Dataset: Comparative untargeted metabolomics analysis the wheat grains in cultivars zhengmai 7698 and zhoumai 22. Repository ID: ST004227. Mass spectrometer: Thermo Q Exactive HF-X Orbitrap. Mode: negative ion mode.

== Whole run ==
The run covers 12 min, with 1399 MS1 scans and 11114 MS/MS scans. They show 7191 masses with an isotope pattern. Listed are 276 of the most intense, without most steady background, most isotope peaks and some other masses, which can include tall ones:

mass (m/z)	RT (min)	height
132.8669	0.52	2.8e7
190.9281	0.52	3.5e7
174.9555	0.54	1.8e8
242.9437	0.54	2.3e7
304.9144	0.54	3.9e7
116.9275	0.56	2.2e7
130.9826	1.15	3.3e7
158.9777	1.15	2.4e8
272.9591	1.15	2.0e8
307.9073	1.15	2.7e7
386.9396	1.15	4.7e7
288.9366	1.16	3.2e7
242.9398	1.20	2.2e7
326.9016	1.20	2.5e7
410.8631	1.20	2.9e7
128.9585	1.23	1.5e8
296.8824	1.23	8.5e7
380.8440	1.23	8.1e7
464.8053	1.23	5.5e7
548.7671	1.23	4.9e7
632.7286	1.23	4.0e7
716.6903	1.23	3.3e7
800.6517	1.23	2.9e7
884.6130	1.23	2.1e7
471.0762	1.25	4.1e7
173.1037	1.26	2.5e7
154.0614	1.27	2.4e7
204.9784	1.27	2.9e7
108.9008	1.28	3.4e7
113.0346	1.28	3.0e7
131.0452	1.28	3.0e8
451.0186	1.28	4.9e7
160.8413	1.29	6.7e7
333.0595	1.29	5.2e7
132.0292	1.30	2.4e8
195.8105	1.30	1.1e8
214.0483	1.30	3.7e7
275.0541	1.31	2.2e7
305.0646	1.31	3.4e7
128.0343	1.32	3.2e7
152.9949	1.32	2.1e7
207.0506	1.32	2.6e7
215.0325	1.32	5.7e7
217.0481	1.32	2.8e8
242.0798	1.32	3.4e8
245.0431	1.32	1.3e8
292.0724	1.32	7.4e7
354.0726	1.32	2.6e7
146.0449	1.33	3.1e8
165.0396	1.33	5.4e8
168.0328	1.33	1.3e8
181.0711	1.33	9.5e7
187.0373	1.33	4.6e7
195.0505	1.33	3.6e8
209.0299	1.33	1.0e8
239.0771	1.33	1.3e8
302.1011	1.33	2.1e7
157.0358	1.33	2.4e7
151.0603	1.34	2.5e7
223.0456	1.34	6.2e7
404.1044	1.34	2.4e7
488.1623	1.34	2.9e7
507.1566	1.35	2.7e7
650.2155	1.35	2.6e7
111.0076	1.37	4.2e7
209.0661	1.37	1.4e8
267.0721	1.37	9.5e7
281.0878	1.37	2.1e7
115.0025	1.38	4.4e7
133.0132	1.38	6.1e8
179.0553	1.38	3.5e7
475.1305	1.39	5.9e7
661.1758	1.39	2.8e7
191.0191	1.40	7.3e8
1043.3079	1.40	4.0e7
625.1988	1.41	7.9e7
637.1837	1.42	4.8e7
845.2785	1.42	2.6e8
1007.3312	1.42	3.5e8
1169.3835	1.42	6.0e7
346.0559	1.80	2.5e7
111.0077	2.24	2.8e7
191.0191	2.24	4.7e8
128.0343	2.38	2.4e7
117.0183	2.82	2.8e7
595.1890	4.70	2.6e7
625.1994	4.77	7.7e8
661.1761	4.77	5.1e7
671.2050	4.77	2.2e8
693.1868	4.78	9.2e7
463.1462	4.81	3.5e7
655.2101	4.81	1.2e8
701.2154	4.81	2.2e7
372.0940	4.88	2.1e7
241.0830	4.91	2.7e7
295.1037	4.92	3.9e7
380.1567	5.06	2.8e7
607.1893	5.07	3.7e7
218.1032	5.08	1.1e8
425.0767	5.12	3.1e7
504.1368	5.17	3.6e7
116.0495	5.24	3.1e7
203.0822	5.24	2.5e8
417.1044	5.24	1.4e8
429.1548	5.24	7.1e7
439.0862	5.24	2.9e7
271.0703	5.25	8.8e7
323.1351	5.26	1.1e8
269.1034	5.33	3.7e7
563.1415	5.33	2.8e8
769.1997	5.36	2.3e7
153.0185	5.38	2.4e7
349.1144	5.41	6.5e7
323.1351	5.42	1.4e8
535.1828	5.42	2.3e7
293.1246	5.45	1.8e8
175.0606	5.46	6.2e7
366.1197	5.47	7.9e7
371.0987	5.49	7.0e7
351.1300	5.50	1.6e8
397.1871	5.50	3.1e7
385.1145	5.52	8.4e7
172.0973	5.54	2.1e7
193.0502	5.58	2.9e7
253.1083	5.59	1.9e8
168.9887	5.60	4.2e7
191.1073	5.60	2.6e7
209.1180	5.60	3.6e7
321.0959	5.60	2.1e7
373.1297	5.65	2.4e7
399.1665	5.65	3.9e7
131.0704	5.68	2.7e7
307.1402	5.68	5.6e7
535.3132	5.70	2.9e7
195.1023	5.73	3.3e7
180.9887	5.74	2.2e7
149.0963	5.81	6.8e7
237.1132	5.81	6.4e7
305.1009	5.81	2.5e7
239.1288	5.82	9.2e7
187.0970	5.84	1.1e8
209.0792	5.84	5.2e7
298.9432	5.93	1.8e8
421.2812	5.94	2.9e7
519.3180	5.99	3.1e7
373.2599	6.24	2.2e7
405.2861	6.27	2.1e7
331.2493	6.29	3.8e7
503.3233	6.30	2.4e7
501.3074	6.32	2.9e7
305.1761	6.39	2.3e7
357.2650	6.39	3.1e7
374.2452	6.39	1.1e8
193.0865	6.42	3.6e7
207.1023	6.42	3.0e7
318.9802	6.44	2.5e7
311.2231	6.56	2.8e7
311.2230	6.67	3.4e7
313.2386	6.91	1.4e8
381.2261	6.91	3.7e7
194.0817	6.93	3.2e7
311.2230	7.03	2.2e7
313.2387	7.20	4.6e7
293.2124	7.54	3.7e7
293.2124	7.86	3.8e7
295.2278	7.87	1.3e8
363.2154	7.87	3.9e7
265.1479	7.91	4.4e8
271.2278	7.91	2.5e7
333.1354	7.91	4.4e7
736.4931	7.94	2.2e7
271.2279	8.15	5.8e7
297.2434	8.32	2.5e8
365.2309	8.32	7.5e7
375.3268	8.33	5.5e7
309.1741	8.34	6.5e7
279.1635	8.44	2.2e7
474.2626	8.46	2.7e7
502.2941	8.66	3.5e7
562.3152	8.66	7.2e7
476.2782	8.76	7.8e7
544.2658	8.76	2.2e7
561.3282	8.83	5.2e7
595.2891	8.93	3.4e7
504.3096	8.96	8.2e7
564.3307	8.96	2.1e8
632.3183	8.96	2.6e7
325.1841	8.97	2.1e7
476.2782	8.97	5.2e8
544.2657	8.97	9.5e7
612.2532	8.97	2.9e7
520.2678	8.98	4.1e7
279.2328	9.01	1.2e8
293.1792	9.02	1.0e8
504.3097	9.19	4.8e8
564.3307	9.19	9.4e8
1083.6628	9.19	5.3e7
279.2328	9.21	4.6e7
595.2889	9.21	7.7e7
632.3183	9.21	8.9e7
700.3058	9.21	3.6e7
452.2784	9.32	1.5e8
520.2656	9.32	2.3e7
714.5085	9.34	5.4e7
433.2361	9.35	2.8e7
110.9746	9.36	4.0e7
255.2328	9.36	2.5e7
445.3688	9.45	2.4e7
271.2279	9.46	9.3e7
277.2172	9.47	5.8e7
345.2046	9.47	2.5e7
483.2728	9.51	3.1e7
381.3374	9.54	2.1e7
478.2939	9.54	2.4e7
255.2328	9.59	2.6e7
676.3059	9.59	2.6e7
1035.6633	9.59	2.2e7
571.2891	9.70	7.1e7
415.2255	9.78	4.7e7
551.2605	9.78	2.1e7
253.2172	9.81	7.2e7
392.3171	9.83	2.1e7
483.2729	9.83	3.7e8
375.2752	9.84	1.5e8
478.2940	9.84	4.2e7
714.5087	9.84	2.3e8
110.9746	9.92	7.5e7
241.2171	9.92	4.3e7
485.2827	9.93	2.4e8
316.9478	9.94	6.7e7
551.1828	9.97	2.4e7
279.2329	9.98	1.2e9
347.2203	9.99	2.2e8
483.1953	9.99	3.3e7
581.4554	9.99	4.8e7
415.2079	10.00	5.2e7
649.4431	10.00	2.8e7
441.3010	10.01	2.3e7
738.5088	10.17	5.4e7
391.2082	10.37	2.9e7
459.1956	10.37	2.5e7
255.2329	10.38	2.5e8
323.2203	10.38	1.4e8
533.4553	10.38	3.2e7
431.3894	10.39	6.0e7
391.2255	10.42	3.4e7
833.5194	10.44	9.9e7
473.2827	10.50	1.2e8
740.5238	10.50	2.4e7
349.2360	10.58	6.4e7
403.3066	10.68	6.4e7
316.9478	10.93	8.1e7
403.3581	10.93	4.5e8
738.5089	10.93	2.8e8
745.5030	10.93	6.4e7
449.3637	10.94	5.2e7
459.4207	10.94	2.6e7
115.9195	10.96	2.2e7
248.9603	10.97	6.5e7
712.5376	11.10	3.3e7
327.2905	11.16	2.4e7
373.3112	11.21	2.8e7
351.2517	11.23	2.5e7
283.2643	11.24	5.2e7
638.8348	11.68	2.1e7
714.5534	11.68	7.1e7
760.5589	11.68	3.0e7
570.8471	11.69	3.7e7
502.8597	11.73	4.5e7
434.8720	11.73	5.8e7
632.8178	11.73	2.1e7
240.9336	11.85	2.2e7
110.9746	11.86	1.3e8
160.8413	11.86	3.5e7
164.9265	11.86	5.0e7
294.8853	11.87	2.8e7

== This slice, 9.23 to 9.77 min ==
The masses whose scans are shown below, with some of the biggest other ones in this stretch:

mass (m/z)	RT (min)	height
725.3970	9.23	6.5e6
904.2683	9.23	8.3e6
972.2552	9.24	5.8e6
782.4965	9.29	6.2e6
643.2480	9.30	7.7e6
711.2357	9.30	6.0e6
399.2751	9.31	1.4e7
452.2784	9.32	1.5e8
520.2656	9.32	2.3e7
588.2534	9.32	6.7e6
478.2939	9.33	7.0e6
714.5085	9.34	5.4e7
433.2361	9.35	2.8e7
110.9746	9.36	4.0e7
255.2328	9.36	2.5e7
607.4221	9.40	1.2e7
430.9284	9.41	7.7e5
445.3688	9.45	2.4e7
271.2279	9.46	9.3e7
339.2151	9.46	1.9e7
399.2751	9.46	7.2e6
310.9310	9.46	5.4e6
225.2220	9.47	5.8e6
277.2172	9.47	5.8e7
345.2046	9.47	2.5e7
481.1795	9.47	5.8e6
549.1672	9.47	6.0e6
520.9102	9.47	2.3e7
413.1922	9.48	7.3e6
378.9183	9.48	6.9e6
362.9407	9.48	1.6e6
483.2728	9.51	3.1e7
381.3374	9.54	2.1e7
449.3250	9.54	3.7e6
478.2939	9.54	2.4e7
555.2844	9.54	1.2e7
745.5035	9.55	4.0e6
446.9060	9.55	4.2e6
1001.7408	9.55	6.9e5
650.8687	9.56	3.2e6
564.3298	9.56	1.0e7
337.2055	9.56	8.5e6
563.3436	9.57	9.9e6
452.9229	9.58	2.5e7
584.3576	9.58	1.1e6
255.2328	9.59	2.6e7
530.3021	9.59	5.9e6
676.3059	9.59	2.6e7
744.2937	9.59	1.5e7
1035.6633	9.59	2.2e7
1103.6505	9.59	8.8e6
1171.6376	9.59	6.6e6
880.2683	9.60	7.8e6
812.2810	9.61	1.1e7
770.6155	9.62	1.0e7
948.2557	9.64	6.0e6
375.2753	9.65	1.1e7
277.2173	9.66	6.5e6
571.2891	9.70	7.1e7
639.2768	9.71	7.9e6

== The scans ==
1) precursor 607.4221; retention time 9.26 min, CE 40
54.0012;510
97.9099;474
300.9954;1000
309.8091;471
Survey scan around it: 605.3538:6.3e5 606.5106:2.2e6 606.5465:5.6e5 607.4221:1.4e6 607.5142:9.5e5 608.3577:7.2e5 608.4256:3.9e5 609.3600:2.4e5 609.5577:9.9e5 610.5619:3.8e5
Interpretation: Best ion formula, uncertain: C35H59O8-. Much of the strong signal is not assigned to this ion.

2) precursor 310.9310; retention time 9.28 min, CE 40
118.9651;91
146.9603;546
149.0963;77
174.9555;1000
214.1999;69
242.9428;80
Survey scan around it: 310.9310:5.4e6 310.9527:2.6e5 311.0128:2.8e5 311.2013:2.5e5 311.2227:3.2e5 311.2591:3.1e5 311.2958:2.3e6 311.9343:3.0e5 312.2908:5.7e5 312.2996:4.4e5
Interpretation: Reads as inorganic or metal-containing ion. Estimated probability 0.80.

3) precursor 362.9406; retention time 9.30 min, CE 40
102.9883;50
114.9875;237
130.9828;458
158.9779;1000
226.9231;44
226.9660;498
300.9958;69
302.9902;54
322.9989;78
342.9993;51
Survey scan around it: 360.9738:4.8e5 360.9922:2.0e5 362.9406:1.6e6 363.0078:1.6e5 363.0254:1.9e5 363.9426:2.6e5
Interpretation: Reads as inorganic or metal-containing ion. Estimated probability 0.80.

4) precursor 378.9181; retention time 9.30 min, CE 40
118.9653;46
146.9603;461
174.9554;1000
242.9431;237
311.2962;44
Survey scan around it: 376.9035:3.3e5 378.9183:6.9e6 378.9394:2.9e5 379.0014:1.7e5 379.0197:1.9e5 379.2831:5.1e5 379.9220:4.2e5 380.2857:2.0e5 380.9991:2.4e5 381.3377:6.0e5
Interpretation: Reads as inorganic or metal-containing ion. Estimated probability 0.80.

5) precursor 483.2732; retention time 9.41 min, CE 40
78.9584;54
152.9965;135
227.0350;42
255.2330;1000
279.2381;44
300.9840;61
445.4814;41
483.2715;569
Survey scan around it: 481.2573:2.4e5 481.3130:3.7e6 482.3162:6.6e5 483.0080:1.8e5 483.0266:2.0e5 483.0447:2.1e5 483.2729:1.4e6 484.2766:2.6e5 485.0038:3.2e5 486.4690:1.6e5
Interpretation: Composition C22H44O9P-; not identified further. This scan alone may not settle the call.

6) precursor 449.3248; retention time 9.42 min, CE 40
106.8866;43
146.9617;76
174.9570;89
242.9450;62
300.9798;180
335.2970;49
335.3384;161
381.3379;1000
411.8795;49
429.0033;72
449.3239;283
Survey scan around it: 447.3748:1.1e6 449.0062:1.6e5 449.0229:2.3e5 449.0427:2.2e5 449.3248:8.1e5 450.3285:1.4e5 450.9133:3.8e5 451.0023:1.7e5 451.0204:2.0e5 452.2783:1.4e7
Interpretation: Best ion formula, uncertain: C25H46NaO5-. This ion alone may not settle the call.

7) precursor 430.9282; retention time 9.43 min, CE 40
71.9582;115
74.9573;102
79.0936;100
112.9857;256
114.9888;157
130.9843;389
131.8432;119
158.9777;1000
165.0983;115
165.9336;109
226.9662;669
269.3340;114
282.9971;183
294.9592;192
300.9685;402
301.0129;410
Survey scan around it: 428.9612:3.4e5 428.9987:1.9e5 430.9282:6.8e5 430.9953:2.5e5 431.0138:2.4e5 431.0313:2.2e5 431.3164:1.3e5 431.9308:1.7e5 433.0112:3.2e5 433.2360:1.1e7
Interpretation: Reads as inorganic or metal-containing ion. Estimated probability 0.80. The spectrum may be mixed.

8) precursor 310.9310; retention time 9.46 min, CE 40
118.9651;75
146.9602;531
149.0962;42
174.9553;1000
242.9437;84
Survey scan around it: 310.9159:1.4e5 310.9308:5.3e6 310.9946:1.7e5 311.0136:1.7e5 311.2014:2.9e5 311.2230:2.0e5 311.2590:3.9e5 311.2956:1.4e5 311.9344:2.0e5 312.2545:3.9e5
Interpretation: Reads as inorganic or metal-containing ion. Estimated probability 0.80.

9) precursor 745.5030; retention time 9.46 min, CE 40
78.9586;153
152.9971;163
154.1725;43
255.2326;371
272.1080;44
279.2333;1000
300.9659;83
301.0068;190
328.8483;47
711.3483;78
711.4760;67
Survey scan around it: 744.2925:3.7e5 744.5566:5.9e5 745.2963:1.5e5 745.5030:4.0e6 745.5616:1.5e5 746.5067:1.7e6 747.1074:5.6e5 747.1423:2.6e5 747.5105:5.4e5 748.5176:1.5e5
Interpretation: Composition C40H74O10P-; not identified further.

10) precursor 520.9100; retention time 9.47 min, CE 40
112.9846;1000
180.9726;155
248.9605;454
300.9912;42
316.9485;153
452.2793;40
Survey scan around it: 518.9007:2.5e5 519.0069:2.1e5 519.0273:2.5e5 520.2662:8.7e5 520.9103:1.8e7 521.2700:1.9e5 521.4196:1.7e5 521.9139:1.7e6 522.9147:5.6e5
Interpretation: Reads as inorganic or metal-containing ion. Estimated probability 0.80.

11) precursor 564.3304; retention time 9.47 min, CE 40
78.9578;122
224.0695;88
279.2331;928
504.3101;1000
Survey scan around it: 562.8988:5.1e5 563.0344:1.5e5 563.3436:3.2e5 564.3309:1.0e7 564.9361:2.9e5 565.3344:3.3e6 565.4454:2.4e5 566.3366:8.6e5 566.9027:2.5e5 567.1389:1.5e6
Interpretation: Best ion formula, uncertain: C27H51NO9P-. This ion alone may not settle the call.

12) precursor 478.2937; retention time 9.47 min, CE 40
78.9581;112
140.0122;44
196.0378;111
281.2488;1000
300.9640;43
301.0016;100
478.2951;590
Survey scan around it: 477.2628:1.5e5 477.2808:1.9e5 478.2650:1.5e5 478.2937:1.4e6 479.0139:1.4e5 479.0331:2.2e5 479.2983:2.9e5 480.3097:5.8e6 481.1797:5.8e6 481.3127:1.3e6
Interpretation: Lipid LPE 18:1 (C23H46NO7P, [M-H]-), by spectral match. Belongs to lysophosphatidylethanolamine.
Peak assignments: 78.9581 O3P-; 478.2951 C23H45NO7P- precursor

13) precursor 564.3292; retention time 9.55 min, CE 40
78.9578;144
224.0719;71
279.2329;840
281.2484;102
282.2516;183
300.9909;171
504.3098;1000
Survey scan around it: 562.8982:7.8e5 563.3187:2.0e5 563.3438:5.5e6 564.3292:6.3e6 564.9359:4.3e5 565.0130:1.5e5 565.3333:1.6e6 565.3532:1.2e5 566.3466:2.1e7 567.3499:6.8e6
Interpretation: LPC 18:2, C26H50NO7P, [M+HCOO]-; lysophosphatidylcholine by its class-specific fragments.
Peak assignments: 78.9578 O3P-

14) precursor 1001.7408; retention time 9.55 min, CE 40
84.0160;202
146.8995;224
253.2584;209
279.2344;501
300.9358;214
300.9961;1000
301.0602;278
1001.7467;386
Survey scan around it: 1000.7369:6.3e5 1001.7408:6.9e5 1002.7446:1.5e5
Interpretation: Best ion formula, uncertain: C59H103NO9P-. The selected precursor is its M+1 isotope peak.

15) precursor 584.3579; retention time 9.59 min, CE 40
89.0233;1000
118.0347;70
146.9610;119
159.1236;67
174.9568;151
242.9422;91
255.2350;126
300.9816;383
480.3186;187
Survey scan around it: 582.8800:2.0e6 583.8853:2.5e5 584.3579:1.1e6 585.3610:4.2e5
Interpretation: No annotation.

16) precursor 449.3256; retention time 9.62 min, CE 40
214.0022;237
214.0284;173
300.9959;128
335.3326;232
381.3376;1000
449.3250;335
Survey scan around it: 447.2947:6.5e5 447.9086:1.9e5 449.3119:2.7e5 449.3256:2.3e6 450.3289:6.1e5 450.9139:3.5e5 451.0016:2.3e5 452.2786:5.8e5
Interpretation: Best ion formula, uncertain: C25H46NaO5-. This ion alone may not settle the call.

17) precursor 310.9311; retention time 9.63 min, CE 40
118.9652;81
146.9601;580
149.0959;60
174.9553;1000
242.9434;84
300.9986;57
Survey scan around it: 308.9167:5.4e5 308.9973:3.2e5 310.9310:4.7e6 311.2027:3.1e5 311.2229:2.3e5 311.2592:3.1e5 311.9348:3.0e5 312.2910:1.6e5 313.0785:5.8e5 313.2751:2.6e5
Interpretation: Reads as inorganic or metal-containing ion. Estimated probability 0.80.

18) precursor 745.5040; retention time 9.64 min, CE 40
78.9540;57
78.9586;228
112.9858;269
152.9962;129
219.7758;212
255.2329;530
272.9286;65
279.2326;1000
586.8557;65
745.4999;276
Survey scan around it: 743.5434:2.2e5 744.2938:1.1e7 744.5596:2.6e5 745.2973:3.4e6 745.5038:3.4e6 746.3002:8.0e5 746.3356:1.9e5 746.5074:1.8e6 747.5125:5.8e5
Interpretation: Composition C40H74O10P-; not identified further. This scan alone may not settle the call.

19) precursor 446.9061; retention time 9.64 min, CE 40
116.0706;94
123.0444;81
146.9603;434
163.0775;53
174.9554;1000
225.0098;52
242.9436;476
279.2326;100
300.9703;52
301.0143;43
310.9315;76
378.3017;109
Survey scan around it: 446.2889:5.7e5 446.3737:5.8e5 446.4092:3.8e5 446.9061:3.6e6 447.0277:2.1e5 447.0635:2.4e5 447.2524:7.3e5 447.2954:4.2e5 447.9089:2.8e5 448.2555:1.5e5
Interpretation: Unknown.

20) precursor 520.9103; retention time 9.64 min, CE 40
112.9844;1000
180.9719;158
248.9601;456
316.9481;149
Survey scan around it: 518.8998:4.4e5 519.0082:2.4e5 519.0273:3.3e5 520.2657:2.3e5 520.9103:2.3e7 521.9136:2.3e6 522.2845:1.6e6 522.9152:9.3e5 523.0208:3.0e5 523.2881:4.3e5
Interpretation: Reads as inorganic or metal-containing ion. Estimated probability 0.80.

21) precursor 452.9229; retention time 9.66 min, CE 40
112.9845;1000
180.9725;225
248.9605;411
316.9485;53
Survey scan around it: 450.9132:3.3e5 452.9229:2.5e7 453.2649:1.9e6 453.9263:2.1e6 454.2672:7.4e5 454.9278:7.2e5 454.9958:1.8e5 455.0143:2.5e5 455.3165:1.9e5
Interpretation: Reads as inorganic or metal-containing ion. Estimated probability 0.80.

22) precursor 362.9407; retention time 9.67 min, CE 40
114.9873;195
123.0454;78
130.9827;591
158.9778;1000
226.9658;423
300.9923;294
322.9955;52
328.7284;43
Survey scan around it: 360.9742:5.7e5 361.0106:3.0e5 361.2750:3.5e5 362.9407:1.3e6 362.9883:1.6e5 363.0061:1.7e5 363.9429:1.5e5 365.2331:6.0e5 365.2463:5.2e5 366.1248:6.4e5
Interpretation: Reads as inorganic or metal-containing ion. Estimated probability 0.80.

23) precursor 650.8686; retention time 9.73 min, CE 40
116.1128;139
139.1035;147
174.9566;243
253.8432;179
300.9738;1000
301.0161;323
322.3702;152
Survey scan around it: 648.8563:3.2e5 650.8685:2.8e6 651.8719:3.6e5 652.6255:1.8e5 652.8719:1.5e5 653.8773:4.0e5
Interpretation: Reads as inorganic or metal-containing ion. This scan alone may not settle the call. Estimated probability 0.78.

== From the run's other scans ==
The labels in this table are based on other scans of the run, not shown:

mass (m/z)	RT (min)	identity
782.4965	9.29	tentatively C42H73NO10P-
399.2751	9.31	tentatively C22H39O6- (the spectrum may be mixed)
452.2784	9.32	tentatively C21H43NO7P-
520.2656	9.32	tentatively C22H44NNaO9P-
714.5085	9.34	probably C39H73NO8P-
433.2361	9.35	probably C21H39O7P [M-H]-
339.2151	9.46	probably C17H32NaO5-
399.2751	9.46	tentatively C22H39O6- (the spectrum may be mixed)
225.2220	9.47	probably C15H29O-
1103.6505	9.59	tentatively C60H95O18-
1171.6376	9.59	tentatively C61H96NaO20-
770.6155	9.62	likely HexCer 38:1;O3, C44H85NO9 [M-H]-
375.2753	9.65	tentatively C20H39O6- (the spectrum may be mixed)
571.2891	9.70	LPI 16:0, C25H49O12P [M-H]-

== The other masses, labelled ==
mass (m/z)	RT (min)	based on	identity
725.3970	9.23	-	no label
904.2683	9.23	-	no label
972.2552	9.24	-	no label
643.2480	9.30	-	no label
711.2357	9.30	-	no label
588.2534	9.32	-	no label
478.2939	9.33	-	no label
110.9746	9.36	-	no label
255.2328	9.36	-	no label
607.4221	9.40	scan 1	tentatively C35H59O8- (the spectrum may be mixed)
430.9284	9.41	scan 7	probably an inorganic or metal-containing ion
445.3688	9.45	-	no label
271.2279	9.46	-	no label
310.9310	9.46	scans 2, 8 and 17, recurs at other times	probably an inorganic or metal-containing ion (perhaps background, or a peak's tail)
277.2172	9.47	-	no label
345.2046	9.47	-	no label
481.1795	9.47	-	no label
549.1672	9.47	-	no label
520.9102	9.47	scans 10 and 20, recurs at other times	probably an inorganic or metal-containing ion (perhaps background, or a peak's tail)
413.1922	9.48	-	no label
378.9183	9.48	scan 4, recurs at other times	probably an inorganic or metal-containing ion (perhaps background, or a peak's tail)
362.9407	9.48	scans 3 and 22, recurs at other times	probably an inorganic or metal-containing ion (perhaps background, or a peak's tail)
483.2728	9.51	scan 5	probably C22H44O9P-
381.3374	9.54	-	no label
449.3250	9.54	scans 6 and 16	tentatively C25H46NaO5-
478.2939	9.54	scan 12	putatively LPE 18:1, C23H46NO7P [M-H]-
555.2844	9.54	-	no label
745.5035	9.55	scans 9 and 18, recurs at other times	probably C40H74O10P- (perhaps background, or a peak's tail)
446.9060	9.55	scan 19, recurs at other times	no label (perhaps background, or a peak's tail)
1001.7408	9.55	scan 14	perhaps an isotope peak of C59H103NO9P-
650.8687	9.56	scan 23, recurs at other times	probably an inorganic or metal-containing ion (perhaps background, or a peak's tail)
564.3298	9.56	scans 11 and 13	LPC 18:2, C26H50NO7P [M+HCOO]-
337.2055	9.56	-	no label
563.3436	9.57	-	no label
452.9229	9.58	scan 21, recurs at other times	probably an inorganic or metal-containing ion (perhaps background, or a peak's tail)
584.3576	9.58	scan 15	no label
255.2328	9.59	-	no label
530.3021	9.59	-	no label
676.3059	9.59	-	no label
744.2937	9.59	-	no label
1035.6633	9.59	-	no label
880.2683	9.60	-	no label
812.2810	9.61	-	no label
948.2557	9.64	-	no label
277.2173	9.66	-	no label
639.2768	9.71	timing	probably [M-H+HCOONa]- of the molecule that gives 571.2891 (LPI 16:0)

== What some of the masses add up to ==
- At 9.70 min, 2 masses probably come from one molecule, LPI 16:0 (C25H49O12P): 571.2891 [M-H]- and 639.2768 [M-H+HCOONa]-.